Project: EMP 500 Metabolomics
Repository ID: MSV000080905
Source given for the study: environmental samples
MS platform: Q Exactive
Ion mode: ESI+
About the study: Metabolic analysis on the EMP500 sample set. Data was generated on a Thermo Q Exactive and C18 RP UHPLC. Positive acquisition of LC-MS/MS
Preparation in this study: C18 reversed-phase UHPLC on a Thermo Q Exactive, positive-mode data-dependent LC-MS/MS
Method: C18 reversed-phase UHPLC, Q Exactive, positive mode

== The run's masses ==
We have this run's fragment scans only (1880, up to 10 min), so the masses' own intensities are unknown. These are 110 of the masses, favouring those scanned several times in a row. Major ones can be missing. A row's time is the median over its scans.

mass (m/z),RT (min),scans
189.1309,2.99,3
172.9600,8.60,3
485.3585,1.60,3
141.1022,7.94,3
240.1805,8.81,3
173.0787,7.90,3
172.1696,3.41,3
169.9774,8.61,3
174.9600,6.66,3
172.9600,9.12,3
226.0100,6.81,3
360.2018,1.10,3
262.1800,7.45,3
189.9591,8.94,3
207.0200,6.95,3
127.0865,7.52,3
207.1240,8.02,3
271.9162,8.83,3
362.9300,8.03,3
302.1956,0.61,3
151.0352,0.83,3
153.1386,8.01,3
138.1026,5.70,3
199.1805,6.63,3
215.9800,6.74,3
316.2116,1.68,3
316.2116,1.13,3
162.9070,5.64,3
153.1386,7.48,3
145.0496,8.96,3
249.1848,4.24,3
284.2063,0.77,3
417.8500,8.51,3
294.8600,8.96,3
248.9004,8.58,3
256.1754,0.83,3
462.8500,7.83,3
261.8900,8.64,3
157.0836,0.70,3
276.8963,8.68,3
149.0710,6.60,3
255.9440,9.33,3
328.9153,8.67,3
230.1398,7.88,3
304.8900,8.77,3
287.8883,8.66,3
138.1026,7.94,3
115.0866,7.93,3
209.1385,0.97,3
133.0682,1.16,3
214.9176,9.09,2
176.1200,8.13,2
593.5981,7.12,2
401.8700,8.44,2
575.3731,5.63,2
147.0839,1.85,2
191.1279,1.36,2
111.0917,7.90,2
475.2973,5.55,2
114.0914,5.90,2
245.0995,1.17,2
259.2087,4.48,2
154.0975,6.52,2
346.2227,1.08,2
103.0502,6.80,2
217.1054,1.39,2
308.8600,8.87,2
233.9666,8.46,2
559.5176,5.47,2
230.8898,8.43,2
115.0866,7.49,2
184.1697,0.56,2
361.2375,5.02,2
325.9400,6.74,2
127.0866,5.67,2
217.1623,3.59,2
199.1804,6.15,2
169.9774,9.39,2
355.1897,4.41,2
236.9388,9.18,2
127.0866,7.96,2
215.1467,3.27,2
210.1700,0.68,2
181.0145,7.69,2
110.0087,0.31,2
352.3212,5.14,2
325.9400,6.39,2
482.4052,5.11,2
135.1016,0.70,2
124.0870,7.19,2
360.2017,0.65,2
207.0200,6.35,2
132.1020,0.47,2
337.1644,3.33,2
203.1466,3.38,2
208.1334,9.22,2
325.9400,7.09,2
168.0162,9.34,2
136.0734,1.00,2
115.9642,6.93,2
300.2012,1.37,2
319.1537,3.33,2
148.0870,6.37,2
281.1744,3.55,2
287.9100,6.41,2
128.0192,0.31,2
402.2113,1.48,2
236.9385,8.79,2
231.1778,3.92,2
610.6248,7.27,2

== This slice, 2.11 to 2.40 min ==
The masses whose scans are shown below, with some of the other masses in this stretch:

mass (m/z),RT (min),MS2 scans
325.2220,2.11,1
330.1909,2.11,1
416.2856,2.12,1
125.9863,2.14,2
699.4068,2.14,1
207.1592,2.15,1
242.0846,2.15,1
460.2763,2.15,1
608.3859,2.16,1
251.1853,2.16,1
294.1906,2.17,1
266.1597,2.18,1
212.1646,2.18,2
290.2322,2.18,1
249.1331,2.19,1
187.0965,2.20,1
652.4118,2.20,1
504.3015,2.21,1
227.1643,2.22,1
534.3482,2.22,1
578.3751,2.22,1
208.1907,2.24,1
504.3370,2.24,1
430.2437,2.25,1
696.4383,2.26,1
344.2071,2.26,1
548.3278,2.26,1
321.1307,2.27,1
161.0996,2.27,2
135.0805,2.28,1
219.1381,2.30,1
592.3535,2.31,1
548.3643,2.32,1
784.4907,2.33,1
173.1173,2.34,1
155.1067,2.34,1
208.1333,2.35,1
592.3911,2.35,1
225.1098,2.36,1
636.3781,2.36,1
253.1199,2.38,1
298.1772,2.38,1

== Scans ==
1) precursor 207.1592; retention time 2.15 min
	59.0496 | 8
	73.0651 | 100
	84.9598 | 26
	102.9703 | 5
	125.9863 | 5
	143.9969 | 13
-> Likely formula C10H22O4 ([M+H]+, ion C10H23O4+). (p = 0.95). Class: Organooxygen compounds.
Peak assignments:
73.0651 = C4H9O+
59.0496 = C3H7O+
Possible structures for C10H22O4 [M+H]+ (probability):
COCC(C)OCC(C)OCC(C)O (0.48)
2-[2-(2-methoxypropoxy)propoxy]propan-1-ol, COC(C)COC(C)COC(C)CO (0.11)
2-[1-(1-methoxypropan-2-yloxy)propan-2-yloxy]propan-1-ol, COCC(C)OCC(C)OC(C)CO (0.04)
1-[1-(2-methoxypropoxy)propan-2-yloxy]propan-2-ol, COC(C)COCC(C)OCC(C)O (0.04)
something else (0.33)

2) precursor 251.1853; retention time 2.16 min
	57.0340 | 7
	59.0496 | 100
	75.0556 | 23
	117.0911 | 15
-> [M+H]+ of C12H26O5; best candidate, uncertain: Tetrapropylene glycol, CC(O)COC(C)COC(C)COC(C)CO. (p = 0.51). Class: Organooxygen compounds.
Peak assignments:
117.0911 = C6H13O2+
59.0496 = C3H7O+
57.0340 = C3H5O+
Possible structures for C12H26O5 [M+H]+ (probability):
Tetrapropylene glycol, CC(O)COC(C)COC(C)COC(C)CO (0.51)
CC(O)COCC(C)OC(C)COCC(C)O (0.07)
1-[2-[2-(2-hydroxypropoxy)propoxy]propoxy]propan-2-ol, CC(O)COCC(C)OCC(C)OCC(C)O (0.06)
3-[3-[3-(3-hydroxypropoxy)propoxy]propoxy]propan-1-ol, OCCCOCCCOCCCOCCCO (0.04)
something else (0.32)

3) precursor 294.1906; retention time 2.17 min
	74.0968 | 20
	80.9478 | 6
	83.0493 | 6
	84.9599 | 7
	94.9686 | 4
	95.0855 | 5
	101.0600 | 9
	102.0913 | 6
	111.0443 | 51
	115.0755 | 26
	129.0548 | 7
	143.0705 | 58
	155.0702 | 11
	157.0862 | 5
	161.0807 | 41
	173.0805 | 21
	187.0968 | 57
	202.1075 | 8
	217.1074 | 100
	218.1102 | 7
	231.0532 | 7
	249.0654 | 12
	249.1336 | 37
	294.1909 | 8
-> Tentative composition C13H28NO6+. (p = 0.81).
Peak assignments:
294.1909 = C13H28NO6+ precursor
249.1336 = C11H21O6+
217.1074 = C10H17O5+
161.0807 = C7H13O4+
157.0862 = C8H13O3+
155.0702 = C8H11O3+
143.0705 = C7H11O3+
129.0548 = C6H9O3+
115.0755 = C6H11O2+
111.0443 = C6H7O2+
101.0600 = C5H9O2+
95.0855 = C7H11+
83.0493 = C5H7O+

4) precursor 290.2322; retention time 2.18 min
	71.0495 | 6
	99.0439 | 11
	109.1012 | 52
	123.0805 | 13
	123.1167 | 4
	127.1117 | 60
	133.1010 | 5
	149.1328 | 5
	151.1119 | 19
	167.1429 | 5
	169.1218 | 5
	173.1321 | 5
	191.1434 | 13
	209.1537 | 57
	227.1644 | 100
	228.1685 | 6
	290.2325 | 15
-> Tentative composition C15H32NO4+. (p = 0.85).
Peak assignments:
290.2325 = C15H32NO4+ precursor
227.1644 = C13H23O3+
209.1537 = C13H21O2+
191.1434 = C13H19O+
173.1321 = C13H17+
151.1119 = C10H15O+
149.1328 = C11H17+
133.1010 = C10H13+
127.1117 = C8H15O+
123.1167 = C9H15+
123.0805 = C8H11O+
109.1012 = C8H13+
99.0439 = C5H7O2+
71.0495 = C4H7O+

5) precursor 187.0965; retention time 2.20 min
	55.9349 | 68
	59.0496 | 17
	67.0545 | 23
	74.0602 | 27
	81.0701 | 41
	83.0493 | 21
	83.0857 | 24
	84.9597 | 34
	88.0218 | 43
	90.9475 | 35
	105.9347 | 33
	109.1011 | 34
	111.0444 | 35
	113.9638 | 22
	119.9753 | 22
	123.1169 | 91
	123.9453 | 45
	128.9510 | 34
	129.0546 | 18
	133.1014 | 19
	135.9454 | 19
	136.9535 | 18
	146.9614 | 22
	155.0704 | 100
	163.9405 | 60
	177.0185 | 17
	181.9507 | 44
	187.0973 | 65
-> Likely formula C9H14O4 ([M+H]+, ion C9H15O4+). Much of the strong signal is not assigned to this ion.

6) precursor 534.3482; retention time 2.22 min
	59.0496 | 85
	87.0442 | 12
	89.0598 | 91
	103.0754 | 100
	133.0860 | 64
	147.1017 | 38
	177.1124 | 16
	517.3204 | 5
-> [M+NH4]+ of C23H48O12, probably COCCOCCOCCOCCOCCOCCOCCOCCOCCOCCOCCO. (p = 0.72). Class: Organooxygen compounds.
Peak assignments:
517.3204 = C23H49O12+
177.1124 = C8H17O4+
147.1017 = C7H15O3+ (piece *CCOCCOCCOC)
133.0860 = C6H13O3+
103.0754 = C5H11O2+ (piece *CCOCCOC)
89.0598 = C4H9O2+
87.0442 = C4H7O2+
59.0496 = C3H7O+
Possible structures for C23H48O12 [M+NH4]+ (probability):
COCCOCCOCCOCCOCCOCCOCCOCCOCCOCCOCCO (0.72)
something else (0.28)

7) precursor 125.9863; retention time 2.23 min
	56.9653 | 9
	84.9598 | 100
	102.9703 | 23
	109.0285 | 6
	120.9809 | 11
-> Reads as calcium adduct ion (CaC3H4NO2+). (p = 0.65)

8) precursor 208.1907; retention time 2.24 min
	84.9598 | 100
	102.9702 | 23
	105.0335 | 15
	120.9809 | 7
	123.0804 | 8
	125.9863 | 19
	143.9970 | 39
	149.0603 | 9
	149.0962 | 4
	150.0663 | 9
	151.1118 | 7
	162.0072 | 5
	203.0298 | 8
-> Tentative composition C10H26NO3+. This spectrum alone may not be enough to confirm it. Much of the strong signal is not assigned to this ion.

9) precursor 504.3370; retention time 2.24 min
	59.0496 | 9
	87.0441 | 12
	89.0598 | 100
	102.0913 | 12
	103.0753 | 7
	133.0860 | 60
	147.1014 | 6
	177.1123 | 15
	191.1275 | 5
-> [M+NH4]+ of C22H46O11; best candidate, uncertain: CCOCCOCCOCCOCCOCCOCCOCCOCCOCCOCCO. (p = 0.61).
Peak assignments:
191.1275 = C9H19O4+
177.1123 = C8H17O4+
147.1014 = C7H15O3+
133.0860 = C6H13O3+
103.0753 = C5H11O2+
89.0598 = C4H9O2+
87.0441 = C4H7O2+
59.0496 = C3H7O+
Possible structures for C22H46O11 [M+NH4]+ (probability):
CCOCCOCCOCCOCCOCCOCCOCCOCCOCCOCCO (0.61)
OCCOCCOCCOCCOCCCCOCCOCCOCCOCCOCCO (0.03)
something else (0.36)

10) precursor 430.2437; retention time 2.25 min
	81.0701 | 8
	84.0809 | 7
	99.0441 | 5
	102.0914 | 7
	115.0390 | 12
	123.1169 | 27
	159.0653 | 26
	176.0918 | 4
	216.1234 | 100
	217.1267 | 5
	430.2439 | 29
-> [M+H]+ of C21H35NO8, probably COC(=O)CCC(=O)OCCN1C(C)(C)CC(OC(=O)CCC(=O)OC)CC1(C)C. (p = 0.78). Class: Carboxylic acids and derivatives.
Peak assignments:
430.2439 = C21H36NO8+ precursor
216.1234 = C10H18NO4+
176.0918 = C7H14NO4+
159.0653 = C7H11O4+ (piece *CCOC(=O)CCC(=O)OC)
123.1169 = C9H15+
115.0390 = C5H7O3+ (piece *C(=O)CCC(=O)OC)
102.0914 = C5H12NO+
99.0441 = C5H7O2+
84.0809 = C5H10N+ tetrahydropyridinium (piperidine type)
81.0701 = C6H9+
Possible structures for C21H35NO8 [M+H]+ (probability):
COC(=O)CCC(=O)OCCN1C(C)(C)CC(OC(=O)CCC(=O)OC)CC1(C)C (0.78)
something else (0.22)

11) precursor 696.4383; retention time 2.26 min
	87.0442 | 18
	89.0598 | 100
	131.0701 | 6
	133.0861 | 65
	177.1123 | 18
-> [M+NH4]+ of C30H62O16, probably HO-PEG15-OH, OCCOCCOCCOCCOCCOCCOCCOCCOCCOCCOCCOCCOCCOCCOCCO. (p = 0.89). Class: Organooxygen compounds.
Peak assignments:
177.1123 = C8H17O4+ (piece *CCOCCOCCOCCO)
133.0861 = C6H13O3+ (piece *CCOCCOCCO)
131.0701 = C6H11O3+
89.0598 = C4H9O2+ (piece *CCOCCO)
87.0442 = C4H7O2+
Possible structures for C30H62O16 [M+NH4]+ (probability):
HO-PEG15-OH, OCCOCCOCCOCCOCCOCCOCCOCCOCCOCCOCCOCCOCCOCCOCCO (0.89)
something else (0.11)

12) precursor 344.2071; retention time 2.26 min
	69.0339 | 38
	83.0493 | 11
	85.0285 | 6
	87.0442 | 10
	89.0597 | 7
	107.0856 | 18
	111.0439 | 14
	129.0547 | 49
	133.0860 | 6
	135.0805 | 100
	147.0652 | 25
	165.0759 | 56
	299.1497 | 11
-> Tentative composition C17H30NO6+. (p = 0.64).
Peak assignments:
299.1497 = C15H23O6+
165.0759 = C6H13O5+
147.0652 = C6H11O4+
135.0805 = C9H11O+
133.0860 = C6H13O3+
129.0547 = C6H9O3+
111.0439 = C6H7O2+
107.0856 = C8H11+
89.0597 = C4H9O2+
87.0442 = C4H7O2+
85.0285 = C4H5O2+
83.0493 = C5H7O+
69.0339 = C4H5O+

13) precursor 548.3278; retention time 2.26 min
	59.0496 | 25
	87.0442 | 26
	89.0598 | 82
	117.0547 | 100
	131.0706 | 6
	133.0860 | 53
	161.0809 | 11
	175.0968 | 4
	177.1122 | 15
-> [M+NH4]+ of C23H46O13, probably COC(=O)COCCOCCOCCOCCOCCOCCOCCOCCOCCOCCO. (p = 0.72). Class: Carboxylic acids and derivatives.
Peak assignments:
177.1122 = C8H17O4+ (piece *CCOCCOCCOCCO)
175.0968 = C8H15O4+
161.0809 = C7H13O4+
133.0860 = C6H13O3+ (piece *CCOCCOCCO)
131.0706 = C6H11O3+
117.0547 = C5H9O3+
89.0598 = C4H9O2+ (piece *CCOCCO)
87.0442 = C4H7O2+
59.0496 = C3H7O+
Possible structures for C23H46O13 [M+NH4]+ (probability):
COC(=O)COCCOCCOCCOCCOCCOCCOCCOCCOCCOCCO (0.72)
O=C(O)CCOCCOCCOCCOCCOCCOCCOCCOCCOCCOCCO (0.04)
something else (0.24)

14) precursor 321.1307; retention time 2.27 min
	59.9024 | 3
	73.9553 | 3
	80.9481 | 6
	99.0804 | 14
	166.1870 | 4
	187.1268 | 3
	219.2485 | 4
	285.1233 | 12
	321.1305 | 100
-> Tentative composition C15H22NaO6+. This scan alone may not settle the call.

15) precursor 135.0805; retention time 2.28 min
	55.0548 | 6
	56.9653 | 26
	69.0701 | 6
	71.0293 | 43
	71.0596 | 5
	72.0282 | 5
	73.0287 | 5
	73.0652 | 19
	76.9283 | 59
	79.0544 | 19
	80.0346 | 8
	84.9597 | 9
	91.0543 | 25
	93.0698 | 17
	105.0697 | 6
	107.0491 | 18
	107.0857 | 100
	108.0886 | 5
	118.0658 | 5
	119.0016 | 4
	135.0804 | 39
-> Composition C9H11O+; not identified further. This scan alone may not settle the call. (p = 0.98).
Peak assignments:
135.0804 = C9H11O+ precursor
107.0857 = C8H11+
107.0491 = C7H7O+
105.0697 = C8H9+
93.0698 = C7H9+
91.0543 = C7H7+
79.0544 = C6H7+
69.0701 = C5H9+
55.0548 = C4H7+

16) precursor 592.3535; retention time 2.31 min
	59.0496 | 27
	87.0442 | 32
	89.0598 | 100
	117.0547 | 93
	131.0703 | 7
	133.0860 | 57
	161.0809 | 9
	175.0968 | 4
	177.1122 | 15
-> [M+NH4]+ of C25H50O14, probably COC(=O)COCCOCCOCCOCCOCCOCCOCCOCCOCCOCCOCCO. (p = 0.72). Class: Carboxylic acids and derivatives.
Peak assignments:
177.1122 = C8H17O4+ (piece *CCOCCOCCOCCO)
175.0968 = C8H15O4+
161.0809 = C7H13O4+
133.0860 = C6H13O3+ (piece *CCOCCOCCO)
131.0703 = C6H11O3+
117.0547 = C5H9O3+
89.0598 = C4H9O2+ (piece *CCOCCO)
87.0442 = C4H7O2+
59.0496 = C3H7O+
Possible structures for C25H50O14 [M+NH4]+ (probability):
COC(=O)COCCOCCOCCOCCOCCOCCOCCOCCOCCOCCOCCO (0.72)
something else (0.28)

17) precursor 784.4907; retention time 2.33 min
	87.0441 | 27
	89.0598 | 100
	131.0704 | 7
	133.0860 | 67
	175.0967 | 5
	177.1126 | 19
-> [M+NH4]+ of C34H70O18, probably HO-PEG17-OH, OCCOCCOCCOCCOCCOCCOCCOCCOCCOCCOCCOCCOCCOCCOCCOCCOCCO. (p = 0.87).
Peak assignments:
177.1126 = C8H17O4+ (piece *CCOCCOCCOCCO)
175.0967 = C8H15O4+
133.0860 = C6H13O3+ (piece *CCOCCOCCO)
131.0704 = C6H11O3+
89.0598 = C4H9O2+ (piece *CCOCCO)
87.0441 = C4H7O2+
Possible structures for C34H70O18 [M+NH4]+ (probability):
HO-PEG17-OH, OCCOCCOCCOCCOCCOCCOCCOCCOCCOCCOCCOCCOCCOCCOCCOCCOCCO (0.87)
something else (0.13)

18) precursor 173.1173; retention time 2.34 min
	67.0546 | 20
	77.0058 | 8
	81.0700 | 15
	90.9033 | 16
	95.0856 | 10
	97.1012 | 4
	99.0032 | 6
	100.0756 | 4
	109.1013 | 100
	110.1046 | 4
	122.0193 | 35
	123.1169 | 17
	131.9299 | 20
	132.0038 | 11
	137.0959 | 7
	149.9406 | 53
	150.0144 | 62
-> Likely formula C9H16O3 ([M+H]+, ion C9H17O3+).

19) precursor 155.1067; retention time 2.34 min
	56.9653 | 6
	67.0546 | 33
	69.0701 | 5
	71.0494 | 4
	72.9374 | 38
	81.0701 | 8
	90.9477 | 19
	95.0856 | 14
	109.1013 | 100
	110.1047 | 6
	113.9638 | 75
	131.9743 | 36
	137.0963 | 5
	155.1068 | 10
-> Likely formula C9H14O2 ([M+H]+, ion C9H15O2+). Much of the strong signal is not assigned to this ion.

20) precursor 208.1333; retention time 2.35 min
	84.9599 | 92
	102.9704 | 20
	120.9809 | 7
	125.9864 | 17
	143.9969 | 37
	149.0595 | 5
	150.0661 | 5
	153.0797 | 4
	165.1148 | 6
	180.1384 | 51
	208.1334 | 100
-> Composition C12H18NO2+; not identified further. This ion alone may not settle the call. Much of the strong signal is not assigned to this ion.

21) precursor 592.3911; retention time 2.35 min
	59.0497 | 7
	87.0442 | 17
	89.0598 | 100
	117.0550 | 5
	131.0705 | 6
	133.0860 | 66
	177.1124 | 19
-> Likely formula C26H54O13 ([M+NH4]+, ion C26H58NO13+). (p = 0.75). Class: Organooxygen compounds.
Peak assignments:
177.1124 = C8H17O4+
133.0860 = C6H13O3+
131.0705 = C6H11O3+
117.0550 = C5H9O3+
89.0598 = C4H9O2+
87.0442 = C4H7O2+
59.0497 = C3H7O+
Possible structures for C26H54O13 [M+NH4]+ (probability):
CCOCCOCCOCCOCCOCCOCCOCCOCCOCCOCCOCCOCCO (0.43)
OCCOCCOCCOCCOCCOCCCCOCCOCCOCCOCCOCCOCCO (0.05)
something else (0.52)

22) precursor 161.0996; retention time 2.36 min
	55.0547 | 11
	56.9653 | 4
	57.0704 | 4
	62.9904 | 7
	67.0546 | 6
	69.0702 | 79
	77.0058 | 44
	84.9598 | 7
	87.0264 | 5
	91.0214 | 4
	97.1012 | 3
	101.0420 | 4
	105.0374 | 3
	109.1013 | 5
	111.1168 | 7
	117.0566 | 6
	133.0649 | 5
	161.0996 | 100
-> Likely formula C8H16OS ([M+H]+, ion C8H17OS+). (p = 0.84).
Peak assignments:
161.0996 = C8H17OS+ precursor
111.1168 = C8H15+
109.1013 = C8H13+
105.0374 = C4H9OS+
101.0420 = C5H9S+
97.1012 = C7H13+
91.0214 = C3H7OS+
87.0264 = C4H7S+
77.0058 = C2H5OS+
69.0702 = C5H9+
67.0546 = C5H7+
62.9904 = CH3OS+
57.0704 = C4H9+
55.0547 = C4H7+
Possible structures for C8H16OS [M+H]+ (probability):
1-sulfinyloctane, CCCCCCCC=S=O (0.22)
3-butyl-1-oxido-2,3,4,5-tetrahydrothiophen-1-ium, CCCCC1CC[S+]([O-])C1 (0.04)
2,4,6-trimethylthiane 1-oxide, CC1CC(C)S(=O)C(C)C1 (0.04)
something else (0.70)

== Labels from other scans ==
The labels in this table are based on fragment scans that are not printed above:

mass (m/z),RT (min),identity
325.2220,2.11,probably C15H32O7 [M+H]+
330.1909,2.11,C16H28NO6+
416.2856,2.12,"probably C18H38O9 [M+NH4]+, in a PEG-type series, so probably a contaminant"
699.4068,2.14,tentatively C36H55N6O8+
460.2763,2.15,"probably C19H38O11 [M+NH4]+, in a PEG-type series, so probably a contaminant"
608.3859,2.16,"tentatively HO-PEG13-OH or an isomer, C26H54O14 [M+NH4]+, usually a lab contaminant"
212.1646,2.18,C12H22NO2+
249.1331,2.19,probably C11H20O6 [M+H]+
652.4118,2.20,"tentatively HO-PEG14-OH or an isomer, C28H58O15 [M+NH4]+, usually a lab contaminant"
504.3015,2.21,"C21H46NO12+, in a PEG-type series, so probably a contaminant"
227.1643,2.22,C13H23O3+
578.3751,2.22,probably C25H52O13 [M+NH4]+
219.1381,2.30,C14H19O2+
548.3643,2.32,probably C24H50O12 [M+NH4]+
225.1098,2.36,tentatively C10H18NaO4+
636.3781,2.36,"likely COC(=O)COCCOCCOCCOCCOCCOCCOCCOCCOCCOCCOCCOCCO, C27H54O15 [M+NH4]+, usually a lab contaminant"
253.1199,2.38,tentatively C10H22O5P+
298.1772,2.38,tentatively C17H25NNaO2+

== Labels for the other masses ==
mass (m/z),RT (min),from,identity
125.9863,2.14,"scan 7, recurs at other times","probably a calcium adduct ion (perhaps background, or a peak's tail)"
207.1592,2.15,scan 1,probably C10H22O4 [M+H]+
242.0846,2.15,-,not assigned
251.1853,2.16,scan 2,"tentatively Tetrapropylene glycol, C12H26O5 [M+H]+, usually a lab contaminant"
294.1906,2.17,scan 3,tentatively C13H28NO6+
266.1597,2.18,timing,probably [M+NH4]+ of the molecule that gives 249.1331 (C11H20O6)
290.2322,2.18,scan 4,tentatively C15H32NO4+
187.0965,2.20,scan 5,probably C9H14O4 [M+H]+ (the spectrum may be mixed)
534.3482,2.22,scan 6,"likely COCCOCCOCCOCCOCCOCCOCCOCCOCCOCCOCCO, C23H48O12 [M+NH4]+, usually a lab contaminant"
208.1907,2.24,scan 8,tentatively C10H26NO3+ (the spectrum may be mixed)
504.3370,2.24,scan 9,"tentatively CCOCCOCCOCCOCCOCCOCCOCCOCCOCCOCCO, C22H46O11 [M+NH4]+, usually a lab contaminant"
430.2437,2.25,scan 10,"likely COC(=O)CCC(=O)OCCN1C(C)(C)CC(OC(=O)CCC(=O)OC)CC1(C)C, C21H35NO8 [M+H]+, usually a lab contaminant"
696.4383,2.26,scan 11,"likely HO-PEG15-OH, C30H62O16 [M+NH4]+, usually a lab contaminant"
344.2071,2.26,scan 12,tentatively C17H30NO6+
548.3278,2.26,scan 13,"likely COC(=O)COCCOCCOCCOCCOCCOCCOCCOCCOCCOCCO, C23H46O13 [M+NH4]+, usually a lab contaminant"
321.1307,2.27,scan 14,tentatively C15H22NaO6+
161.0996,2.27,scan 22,probably C8H16OS [M+H]+
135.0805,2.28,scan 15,probably C9H11O+
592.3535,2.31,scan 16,"likely COC(=O)COCCOCCOCCOCCOCCOCCOCCOCCOCCOCCOCCO, C25H50O14 [M+NH4]+, usually a lab contaminant"
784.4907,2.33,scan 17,"likely HO-PEG17-OH, C34H70O18 [M+NH4]+, usually a lab contaminant"
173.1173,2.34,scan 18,probably C9H16O3 [M+H]+
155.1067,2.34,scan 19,probably C9H14O2 [M+H]+ (the spectrum may be mixed)
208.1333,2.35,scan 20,probably C12H18NO2+ (the spectrum may be mixed)
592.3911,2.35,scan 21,probably C26H54O13 [M+NH4]+

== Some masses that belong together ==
- At 2.19 min, 2 masses probably come from one molecule, C11H20O6: 249.1331 [M+H]+ and 266.1597 [M+NH4]+.